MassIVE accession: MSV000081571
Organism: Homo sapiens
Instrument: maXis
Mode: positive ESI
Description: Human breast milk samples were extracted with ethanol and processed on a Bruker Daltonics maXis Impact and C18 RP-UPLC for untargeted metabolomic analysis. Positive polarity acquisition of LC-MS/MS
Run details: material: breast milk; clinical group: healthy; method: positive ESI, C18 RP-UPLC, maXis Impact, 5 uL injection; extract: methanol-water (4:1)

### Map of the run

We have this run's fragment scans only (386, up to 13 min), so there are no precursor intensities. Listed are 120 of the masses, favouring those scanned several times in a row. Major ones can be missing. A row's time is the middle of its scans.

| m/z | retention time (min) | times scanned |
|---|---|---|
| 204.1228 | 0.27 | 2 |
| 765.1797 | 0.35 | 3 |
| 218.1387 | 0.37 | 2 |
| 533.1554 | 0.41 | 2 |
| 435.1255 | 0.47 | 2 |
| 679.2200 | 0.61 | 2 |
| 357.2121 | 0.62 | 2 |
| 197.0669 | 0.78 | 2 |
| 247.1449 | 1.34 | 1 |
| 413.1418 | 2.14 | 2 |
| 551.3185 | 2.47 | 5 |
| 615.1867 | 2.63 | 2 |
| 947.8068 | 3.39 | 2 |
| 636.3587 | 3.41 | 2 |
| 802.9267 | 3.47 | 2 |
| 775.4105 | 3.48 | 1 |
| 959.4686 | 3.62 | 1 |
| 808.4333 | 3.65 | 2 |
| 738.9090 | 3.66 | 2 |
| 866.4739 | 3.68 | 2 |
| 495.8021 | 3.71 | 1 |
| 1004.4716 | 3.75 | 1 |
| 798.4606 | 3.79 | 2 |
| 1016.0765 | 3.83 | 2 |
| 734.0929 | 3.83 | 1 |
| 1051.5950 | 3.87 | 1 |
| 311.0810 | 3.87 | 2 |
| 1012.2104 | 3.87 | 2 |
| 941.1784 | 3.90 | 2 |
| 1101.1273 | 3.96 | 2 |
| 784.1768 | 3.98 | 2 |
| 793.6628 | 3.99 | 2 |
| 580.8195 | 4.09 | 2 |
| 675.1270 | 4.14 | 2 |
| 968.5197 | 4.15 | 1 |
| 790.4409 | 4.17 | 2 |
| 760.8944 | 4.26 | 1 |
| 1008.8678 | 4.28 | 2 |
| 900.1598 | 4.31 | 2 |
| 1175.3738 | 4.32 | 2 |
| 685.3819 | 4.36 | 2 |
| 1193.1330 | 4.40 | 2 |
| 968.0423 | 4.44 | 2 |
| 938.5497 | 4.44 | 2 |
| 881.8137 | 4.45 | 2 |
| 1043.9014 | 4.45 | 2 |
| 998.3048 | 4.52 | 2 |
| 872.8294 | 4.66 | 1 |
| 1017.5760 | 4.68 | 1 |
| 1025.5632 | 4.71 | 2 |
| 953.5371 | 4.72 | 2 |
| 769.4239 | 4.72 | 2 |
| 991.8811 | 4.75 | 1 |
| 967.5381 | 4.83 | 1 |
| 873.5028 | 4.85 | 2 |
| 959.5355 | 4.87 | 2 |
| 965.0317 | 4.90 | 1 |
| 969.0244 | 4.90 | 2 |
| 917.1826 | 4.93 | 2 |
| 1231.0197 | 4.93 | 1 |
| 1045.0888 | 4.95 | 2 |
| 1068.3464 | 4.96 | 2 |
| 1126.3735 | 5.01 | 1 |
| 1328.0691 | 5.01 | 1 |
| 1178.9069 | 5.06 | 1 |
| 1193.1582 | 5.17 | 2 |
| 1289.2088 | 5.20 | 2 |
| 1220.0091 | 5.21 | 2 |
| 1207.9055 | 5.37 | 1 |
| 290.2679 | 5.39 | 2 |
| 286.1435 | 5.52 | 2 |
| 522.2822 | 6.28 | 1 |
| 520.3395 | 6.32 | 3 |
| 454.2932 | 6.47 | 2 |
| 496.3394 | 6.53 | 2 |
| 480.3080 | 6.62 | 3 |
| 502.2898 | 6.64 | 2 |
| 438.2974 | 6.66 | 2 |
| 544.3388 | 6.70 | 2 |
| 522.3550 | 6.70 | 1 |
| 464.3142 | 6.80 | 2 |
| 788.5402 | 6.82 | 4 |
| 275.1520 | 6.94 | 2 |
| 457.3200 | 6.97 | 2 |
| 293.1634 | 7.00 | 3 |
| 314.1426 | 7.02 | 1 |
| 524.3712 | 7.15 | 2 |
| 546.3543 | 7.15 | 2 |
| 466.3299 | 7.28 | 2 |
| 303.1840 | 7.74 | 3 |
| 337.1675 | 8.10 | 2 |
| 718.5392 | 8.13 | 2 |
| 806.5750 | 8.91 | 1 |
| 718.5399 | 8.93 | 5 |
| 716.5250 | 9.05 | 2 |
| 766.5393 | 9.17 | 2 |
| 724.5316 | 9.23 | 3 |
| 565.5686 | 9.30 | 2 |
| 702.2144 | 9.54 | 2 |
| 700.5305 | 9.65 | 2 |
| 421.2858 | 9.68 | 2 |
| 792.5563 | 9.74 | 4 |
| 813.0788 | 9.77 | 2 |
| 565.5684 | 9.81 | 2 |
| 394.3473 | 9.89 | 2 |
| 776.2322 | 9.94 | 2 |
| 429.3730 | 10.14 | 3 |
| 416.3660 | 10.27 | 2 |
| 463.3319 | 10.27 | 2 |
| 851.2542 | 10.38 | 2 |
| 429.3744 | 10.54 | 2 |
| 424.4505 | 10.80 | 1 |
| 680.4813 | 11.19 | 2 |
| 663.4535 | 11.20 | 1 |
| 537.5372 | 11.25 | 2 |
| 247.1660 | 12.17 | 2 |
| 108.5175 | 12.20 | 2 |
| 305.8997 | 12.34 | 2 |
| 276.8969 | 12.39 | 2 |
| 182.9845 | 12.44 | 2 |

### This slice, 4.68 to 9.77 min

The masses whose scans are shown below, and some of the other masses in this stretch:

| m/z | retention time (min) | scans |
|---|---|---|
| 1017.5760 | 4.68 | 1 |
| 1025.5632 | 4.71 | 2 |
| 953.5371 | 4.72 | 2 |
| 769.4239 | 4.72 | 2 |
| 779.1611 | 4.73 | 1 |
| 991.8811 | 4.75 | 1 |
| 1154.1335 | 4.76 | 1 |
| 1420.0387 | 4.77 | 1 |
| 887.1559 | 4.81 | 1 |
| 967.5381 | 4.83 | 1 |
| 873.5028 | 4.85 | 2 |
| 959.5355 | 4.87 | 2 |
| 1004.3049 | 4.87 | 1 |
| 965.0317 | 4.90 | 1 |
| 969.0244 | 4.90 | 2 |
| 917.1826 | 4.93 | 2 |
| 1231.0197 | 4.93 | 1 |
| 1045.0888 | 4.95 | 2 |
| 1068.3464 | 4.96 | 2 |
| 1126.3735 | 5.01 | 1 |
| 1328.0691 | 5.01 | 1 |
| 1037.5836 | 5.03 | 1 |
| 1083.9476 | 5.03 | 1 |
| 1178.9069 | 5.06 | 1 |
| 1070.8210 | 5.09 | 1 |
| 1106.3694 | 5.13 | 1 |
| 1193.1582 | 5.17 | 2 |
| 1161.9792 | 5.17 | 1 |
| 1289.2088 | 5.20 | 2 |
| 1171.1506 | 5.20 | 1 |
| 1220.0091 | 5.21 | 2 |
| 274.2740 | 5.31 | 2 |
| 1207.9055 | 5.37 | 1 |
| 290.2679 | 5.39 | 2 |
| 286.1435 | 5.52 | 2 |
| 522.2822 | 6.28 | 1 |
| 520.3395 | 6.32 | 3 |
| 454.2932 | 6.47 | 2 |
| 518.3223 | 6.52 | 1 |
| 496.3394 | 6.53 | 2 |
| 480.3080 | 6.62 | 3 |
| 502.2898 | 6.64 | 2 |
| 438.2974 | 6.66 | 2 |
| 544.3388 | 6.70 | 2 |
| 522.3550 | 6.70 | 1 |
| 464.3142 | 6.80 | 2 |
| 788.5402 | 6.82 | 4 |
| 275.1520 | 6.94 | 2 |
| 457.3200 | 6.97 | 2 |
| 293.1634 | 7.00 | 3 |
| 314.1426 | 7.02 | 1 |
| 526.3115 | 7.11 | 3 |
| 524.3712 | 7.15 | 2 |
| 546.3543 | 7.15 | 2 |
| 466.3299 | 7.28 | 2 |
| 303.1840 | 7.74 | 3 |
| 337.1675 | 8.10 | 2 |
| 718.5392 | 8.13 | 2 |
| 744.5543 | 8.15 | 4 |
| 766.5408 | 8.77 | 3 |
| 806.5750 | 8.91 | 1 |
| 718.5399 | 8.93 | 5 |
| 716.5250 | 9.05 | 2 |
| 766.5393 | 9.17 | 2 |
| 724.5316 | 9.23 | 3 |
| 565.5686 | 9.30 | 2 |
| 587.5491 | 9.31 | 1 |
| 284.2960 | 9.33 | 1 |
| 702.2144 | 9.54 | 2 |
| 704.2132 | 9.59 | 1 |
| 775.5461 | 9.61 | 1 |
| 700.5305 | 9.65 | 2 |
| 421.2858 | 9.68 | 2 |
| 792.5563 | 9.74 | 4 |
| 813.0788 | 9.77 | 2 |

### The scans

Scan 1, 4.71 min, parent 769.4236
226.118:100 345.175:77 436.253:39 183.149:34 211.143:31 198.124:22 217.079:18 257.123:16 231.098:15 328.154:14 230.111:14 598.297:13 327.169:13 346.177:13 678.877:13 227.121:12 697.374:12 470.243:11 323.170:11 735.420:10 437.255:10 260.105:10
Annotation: Not annotated.

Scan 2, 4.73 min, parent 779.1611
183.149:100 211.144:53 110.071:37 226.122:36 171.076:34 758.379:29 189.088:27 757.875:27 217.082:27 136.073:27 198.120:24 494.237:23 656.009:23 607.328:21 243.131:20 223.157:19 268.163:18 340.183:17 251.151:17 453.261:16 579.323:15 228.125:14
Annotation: Fragments with one fitting formula: 110.071 C5H8N3+. Often a marker: 110.071 (histidine immonium); isomers are possible.

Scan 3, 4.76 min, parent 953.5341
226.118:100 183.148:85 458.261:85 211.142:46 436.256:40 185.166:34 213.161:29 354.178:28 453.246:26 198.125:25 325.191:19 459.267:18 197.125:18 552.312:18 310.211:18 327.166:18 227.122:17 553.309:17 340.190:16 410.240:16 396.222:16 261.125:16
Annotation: Not annotated.

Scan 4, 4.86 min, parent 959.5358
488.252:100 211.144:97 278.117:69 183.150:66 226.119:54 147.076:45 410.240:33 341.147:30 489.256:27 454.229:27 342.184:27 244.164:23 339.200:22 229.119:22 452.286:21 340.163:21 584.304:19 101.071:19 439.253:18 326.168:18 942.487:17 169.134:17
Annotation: Fragments with one fitting formula: 169.134 C9H17N2O+, 147.076 C5H11N2O3+, 101.071 C4H9N2O+.

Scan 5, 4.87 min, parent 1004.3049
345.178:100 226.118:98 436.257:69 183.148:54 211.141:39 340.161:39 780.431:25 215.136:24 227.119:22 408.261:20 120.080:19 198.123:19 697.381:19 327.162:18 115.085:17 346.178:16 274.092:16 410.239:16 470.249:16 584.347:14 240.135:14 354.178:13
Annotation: Fragments with one fitting formula: 120.080 C8H10N+. Often a marker: 120.080 (phenylalanine immonium); isomers are possible.

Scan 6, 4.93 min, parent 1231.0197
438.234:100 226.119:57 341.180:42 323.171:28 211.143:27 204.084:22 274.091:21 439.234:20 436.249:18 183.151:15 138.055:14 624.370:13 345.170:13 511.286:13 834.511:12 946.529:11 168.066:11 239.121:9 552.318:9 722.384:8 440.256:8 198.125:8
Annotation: Fragments with one fitting formula: 138.055 C7H8NO2+.

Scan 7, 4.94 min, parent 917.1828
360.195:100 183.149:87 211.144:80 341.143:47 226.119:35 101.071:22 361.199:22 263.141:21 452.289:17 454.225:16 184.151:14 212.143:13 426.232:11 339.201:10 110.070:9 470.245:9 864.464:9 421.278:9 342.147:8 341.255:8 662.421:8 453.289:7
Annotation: Fragments with one fitting formula: 101.071 C4H9N2O+.

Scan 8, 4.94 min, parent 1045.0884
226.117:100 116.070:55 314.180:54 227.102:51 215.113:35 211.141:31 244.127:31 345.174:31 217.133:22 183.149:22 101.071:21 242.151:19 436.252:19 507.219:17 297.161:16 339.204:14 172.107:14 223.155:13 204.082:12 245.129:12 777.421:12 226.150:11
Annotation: Fragments with one fitting formula: 172.107 C7H14N3O2+, 101.071 C4H9N2O+.

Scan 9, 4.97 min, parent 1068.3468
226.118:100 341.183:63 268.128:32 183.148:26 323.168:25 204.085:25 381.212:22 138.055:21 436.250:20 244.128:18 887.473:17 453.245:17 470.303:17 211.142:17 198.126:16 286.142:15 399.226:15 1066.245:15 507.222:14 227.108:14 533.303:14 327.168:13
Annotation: Fragments with one fitting formula: 138.055 C7H8NO2+.

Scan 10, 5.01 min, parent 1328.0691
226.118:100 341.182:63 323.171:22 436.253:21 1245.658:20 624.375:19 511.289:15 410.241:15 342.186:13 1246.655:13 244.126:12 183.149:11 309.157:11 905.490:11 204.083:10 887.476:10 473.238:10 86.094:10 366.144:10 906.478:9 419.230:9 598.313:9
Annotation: Unknown.

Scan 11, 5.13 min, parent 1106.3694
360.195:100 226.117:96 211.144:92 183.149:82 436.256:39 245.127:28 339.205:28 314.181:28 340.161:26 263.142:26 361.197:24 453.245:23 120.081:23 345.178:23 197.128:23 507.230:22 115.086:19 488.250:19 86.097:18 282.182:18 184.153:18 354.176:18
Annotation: Fragments with one fitting formula: 120.081 C8H10N+, 115.086 C5H11N2O+, 86.097 C5H12N+. Often a marker: 120.081 (phenylalanine immonium), 86.097 (leucine or isoleucine immonium); isomers are possible.

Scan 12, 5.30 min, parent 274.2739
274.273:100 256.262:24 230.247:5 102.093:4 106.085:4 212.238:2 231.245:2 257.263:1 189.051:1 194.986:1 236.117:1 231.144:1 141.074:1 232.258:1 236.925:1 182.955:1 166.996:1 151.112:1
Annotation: Ion formula C16H36NO2+; adduct and structure open. This scan alone may not settle the call.

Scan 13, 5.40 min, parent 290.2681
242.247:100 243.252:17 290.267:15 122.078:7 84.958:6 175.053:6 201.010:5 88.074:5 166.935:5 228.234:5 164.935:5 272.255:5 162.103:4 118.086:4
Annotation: Ion formula C16H36NO3+; adduct and structure open. This scan alone may not settle the call.
Ranked candidates:
  16-hydroxypalmitic acid, O=C(O)CCCCCCCCCCCCCCCO as [M+NH4]+, p=0.06
  N,N-bis(2-hydroxyethyl)dodecan-1-amine oxide, CCCCCCCCCCCC[N+]([O-])(CCO)CCO as [M+H]+, p=0.04
  hydroxyhexadecanoate, CCCCCCCCCCCCCCC(O)C(=O)O as [M+NH4]+, p=0.03
  none of these, p=0.87
Peak formulas, by exact mass:
  m/z 118.086 C5H12NO2+
  m/z 242.247 C15H32NO+ loss of CH4O2
  m/z 290.267 precursor

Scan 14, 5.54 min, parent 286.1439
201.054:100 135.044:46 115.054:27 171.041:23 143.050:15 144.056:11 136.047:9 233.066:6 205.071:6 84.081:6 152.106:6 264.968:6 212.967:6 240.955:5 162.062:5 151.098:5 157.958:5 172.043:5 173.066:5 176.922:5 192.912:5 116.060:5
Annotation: Ion formula C17H20NO3+; adduct and structure open. Class: Benzodioxoles. This scan alone may not settle the call.
Peak formulas, by exact mass:
  m/z 84.081 C5H10N+
  m/z 115.054 C9H7+
  m/z 135.044 C8H7O2+
  m/z 143.050 C10H7O+
  m/z 144.056 C10H8O+•
  m/z 152.106 C9H14NO+
  m/z 201.054 C12H9O3+ loss of C5H11N

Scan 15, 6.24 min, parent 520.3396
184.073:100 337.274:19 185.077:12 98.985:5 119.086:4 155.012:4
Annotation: A weak lead: LPC 18:2, C26H50NO7P, [M+H]+. This scan alone may not settle the call.
Peak formulas, by exact mass:
  m/z 98.985 H4O4P+
  m/z 119.086 C9H11+
  m/z 184.073 C5H15NO4P+
  m/z 337.274 C21H37O3+

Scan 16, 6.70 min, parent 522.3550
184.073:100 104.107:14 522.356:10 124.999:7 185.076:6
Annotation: Lipid: LPC 18:1 (C26H52NO7P, [M+H]+).
Peak formulas, by exact mass:
  m/z 104.107 C5H14NO+
  m/z 124.999 C2H6O4P+
  m/z 184.073 C5H15NO4P+
  m/z 522.356 precursor

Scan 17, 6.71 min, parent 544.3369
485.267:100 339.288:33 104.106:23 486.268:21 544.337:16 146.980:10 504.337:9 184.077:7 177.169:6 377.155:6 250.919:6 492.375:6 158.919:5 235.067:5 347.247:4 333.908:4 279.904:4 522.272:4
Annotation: Comes out with scan 16, and the two masses fit one molecule, C26H52NO7P, as [M+H]+ there and [M+Na]+ here. From this scan alone: Best ion formula, uncertain: C28H51NO7P+. This scan alone may not settle the call.
Peak formulas, by exact mass:
  m/z 104.106 C5H14NO+
  m/z 339.288 C21H39O3+
  m/z 485.267 C25H42O7P+ loss of C3H9N
  m/z 544.337 precursor

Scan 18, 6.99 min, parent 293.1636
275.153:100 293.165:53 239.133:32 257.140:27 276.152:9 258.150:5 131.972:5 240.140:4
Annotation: Neutral losses: H2O to 275.153, 3 H2O to 239.133.

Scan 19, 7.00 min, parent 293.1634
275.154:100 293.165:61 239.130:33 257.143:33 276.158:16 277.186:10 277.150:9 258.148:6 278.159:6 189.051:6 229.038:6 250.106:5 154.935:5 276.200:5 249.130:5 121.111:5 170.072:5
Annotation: Ranked ion formulas (unconfirmed): C11H25N4O3S+ 0.15. Neutral losses: H2O to 275.154, 2 H2O to 257.143.

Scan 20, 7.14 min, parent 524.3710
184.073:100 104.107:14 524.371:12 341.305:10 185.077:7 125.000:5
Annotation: lysophosphatidylcholine; LPC 18:0; C26H54NO7P; [M+H]+. Branching and the place of the chain on the backbone are not determined.
Peak formulas, by exact mass:
  m/z 104.107 C5H14NO+
  m/z 125.000 C2H6O4P+
  m/z 184.073 C5H15NO4P+
  m/z 341.305 C21H41O3+
  m/z 524.371 precursor

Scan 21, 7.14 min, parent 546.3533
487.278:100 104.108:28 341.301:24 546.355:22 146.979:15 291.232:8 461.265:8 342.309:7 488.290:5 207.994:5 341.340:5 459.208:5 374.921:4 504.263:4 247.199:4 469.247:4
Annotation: Elutes with scan 20, and the two masses fit one molecule, C26H54NO7P, as [M+H]+ there and [M+Na]+ here. A weak lead: LPC 18:0, C26H54NO7P, [M+Na]+.
Peak formulas, by exact mass:
  m/z 104.108 C5H14NO+
  m/z 291.232 C19H31O2+
  m/z 461.265 C21H43NaO7P+ loss of C5H11N
  m/z 487.278 C23H45NaO7P+ loss of C3H9N
  m/z 546.355 precursor

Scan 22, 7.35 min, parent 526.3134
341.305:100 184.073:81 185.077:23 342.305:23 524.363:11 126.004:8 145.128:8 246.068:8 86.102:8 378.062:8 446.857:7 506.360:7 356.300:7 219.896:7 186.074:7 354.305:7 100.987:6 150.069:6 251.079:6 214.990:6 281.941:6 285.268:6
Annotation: Probably LPS 18:0, C24H48NO9P, as [M+H]+.
Peak formulas, by exact mass:
  m/z 100.987 C3HO4+
  m/z 126.004 CH4NO6+
  m/z 184.073 C5H15NO4P+
  m/z 341.305 C21H41O3+

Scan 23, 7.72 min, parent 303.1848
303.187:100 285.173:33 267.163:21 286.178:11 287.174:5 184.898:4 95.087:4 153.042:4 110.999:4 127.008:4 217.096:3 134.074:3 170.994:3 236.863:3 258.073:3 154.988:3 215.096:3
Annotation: Neutral losses: H2O to 285.173, 2 H2O to 267.163.

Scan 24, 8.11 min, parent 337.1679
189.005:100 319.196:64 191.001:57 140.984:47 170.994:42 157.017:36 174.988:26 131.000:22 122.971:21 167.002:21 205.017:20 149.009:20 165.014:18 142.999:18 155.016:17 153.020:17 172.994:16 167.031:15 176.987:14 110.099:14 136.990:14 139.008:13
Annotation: Likely metal adduct ion. This scan alone may not settle the call.

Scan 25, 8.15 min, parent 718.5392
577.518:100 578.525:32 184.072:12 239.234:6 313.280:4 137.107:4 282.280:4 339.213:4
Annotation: Ion formula C39H77NO8P+; adduct and structure open. Class: Glycerophospholipids. This scan alone may not settle the call.
Peak formulas, by exact mass:
  m/z 282.280 C18H36NO+
  m/z 577.518 C37H69O4+

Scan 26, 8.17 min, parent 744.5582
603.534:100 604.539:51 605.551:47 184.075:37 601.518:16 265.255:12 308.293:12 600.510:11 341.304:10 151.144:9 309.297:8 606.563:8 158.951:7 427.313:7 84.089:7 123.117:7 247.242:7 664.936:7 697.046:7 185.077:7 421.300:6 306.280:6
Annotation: Fragments with one fitting formula: 123.117 C9H15+.

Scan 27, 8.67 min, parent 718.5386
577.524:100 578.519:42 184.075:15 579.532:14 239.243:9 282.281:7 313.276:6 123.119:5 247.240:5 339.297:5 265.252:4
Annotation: Ion formula C39H77NO8P+; adduct and structure open. This scan alone may not settle the call.

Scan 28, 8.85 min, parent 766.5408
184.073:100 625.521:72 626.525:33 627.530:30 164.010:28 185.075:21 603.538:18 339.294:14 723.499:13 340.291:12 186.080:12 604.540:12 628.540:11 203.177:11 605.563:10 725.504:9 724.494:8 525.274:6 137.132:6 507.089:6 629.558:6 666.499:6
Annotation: Best ion formula, uncertain: C43H77NO8P+. Class: Glycerophospholipids. This scan alone may not settle the call.
Peak formulas, by exact mass:
  m/z 137.132 C10H17+
  m/z 164.010 C4H7NO4P+
  m/z 184.073 C5H15NO4P+
  m/z 603.538 C42H69NO+•
  m/z 628.540 C41H72O4+•
  m/z 666.499 C42H69NO3P+

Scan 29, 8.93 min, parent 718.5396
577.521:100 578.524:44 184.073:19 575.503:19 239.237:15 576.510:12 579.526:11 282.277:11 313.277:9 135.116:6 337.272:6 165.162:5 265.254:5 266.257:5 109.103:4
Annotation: Ion formula C39H77NO8P+; adduct and structure open.

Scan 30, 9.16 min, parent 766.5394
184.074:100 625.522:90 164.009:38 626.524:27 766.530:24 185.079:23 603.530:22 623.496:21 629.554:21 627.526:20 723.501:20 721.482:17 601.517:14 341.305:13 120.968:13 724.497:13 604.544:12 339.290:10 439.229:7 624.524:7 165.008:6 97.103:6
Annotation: Best ion formula, uncertain: C43H77NO8P+.

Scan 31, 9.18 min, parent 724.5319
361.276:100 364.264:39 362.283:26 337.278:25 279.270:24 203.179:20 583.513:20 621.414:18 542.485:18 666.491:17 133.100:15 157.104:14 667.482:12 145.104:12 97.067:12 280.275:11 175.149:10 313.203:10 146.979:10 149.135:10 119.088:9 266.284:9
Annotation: Neutral losses: C2H8NO4P to 583.513.

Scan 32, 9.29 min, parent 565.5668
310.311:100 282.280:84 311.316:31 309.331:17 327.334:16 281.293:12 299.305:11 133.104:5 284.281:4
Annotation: Ion formula C36H73N2O2+; adduct and structure open. This scan alone may not settle the call.

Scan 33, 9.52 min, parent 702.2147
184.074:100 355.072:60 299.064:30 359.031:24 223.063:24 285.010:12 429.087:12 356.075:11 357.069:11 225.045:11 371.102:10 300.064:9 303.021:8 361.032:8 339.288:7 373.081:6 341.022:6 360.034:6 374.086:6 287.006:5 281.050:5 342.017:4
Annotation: Likely siloxane background ion.

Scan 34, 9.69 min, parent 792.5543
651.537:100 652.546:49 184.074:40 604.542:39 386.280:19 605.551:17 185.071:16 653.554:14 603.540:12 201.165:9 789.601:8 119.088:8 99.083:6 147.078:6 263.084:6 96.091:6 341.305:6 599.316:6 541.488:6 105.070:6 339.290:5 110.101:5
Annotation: Ion formula C45H79NO8P+; adduct and structure open.

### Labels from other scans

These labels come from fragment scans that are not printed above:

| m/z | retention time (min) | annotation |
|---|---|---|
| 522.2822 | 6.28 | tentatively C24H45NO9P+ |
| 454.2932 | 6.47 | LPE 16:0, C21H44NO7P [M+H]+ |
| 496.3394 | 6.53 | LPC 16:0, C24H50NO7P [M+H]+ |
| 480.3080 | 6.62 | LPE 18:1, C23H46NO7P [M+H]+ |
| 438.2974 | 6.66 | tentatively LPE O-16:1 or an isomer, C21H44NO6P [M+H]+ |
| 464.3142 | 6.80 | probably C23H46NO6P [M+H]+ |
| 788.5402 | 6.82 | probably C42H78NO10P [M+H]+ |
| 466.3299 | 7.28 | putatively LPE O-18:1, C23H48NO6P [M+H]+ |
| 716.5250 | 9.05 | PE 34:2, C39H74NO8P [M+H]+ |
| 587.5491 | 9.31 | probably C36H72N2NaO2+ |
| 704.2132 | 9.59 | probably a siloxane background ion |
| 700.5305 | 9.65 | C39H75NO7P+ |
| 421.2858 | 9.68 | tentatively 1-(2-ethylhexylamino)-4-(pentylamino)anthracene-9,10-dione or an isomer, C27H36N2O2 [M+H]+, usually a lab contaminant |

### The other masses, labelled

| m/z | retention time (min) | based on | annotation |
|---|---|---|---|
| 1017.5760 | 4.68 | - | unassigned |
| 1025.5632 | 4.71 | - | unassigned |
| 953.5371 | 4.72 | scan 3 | unassigned |
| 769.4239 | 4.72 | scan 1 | unassigned |
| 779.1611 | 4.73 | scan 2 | unassigned |
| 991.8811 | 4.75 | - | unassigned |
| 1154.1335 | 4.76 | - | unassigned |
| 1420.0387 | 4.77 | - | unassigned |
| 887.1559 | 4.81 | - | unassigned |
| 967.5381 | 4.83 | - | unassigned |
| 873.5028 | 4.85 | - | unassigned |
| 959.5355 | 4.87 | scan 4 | unassigned |
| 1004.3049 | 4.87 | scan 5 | unassigned |
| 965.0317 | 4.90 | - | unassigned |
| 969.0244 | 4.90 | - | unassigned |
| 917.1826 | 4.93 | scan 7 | unassigned |
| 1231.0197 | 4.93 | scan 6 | unassigned |
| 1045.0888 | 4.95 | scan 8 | unassigned |
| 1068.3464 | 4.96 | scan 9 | unassigned |
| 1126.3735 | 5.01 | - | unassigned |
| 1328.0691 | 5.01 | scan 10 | unassigned |
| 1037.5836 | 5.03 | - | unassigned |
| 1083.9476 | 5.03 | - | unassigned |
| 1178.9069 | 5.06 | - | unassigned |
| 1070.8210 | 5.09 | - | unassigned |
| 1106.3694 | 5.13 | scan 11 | unassigned |
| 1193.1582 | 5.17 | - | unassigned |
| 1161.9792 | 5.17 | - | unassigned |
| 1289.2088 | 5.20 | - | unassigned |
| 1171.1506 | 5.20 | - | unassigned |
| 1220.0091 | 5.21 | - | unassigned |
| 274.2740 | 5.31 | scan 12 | probably C16H36NO2+ |
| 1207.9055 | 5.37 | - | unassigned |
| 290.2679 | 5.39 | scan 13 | probably C16H36NO3+ |
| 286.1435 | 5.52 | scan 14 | probably C17H20NO3+ |
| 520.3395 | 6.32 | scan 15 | tentatively LPC 18:2, C26H50NO7P [M+H]+ |
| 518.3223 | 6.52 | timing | probably [M+Na]+ of the molecule that gives 496.3394 (LPC 16:0) |
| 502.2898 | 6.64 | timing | probably [M+Na]+ of the molecule that gives 480.3080 (LPE 18:1) |
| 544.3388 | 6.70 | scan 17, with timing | tentatively C28H51NO7P+, though it may just be [M+Na]+ of the molecule that gives 522.3550 (LPC 18:1) |
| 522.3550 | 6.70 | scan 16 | LPC 18:1, C26H52NO7P [M+H]+ |
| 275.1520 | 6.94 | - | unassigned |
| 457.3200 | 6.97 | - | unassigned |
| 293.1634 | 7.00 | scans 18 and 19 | unassigned |
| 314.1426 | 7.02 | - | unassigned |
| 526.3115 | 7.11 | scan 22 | likely LPS 18:0, C24H48NO9P [M+H]+ |
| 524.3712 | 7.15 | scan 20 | LPC 18:0, C26H54NO7P [M+H]+ |
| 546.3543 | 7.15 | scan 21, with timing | probably [M+Na]+ of the molecule that gives 524.3712 (LPC 18:0) |
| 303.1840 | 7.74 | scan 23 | unassigned |
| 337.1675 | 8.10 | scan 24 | probably a metal adduct ion |
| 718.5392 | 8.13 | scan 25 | probably C39H77NO8P+ |
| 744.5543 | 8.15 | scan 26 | unassigned |
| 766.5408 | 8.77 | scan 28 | tentatively C43H77NO8P+ |
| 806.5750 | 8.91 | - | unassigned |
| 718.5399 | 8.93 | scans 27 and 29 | probably C39H77NO8P+ |
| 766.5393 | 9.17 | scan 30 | tentatively C43H77NO8P+ |
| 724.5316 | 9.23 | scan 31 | unassigned |
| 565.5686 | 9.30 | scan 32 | probably C36H73N2O2+ |
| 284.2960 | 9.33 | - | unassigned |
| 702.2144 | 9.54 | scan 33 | probably a siloxane background ion |
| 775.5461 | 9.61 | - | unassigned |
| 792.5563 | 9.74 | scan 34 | probably C45H79NO8P+ |
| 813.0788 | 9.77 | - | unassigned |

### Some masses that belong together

- At 6.53 min, 2 masses probably come from one molecule, LPC 16:0 (C24H50NO7P): 496.3394 [M+H]+ and 518.3223 [M+Na]+.
- At 6.62 min, 2 masses probably come from one molecule, LPE 18:1 (C23H46NO7P): 480.3080 [M+H]+ and 502.2898 [M+Na]+.
- At 7.15 min, 2 masses probably come from one molecule, LPC 18:0 (C26H54NO7P): 524.3712 [M+H]+ and 546.3543 [M+Na]+.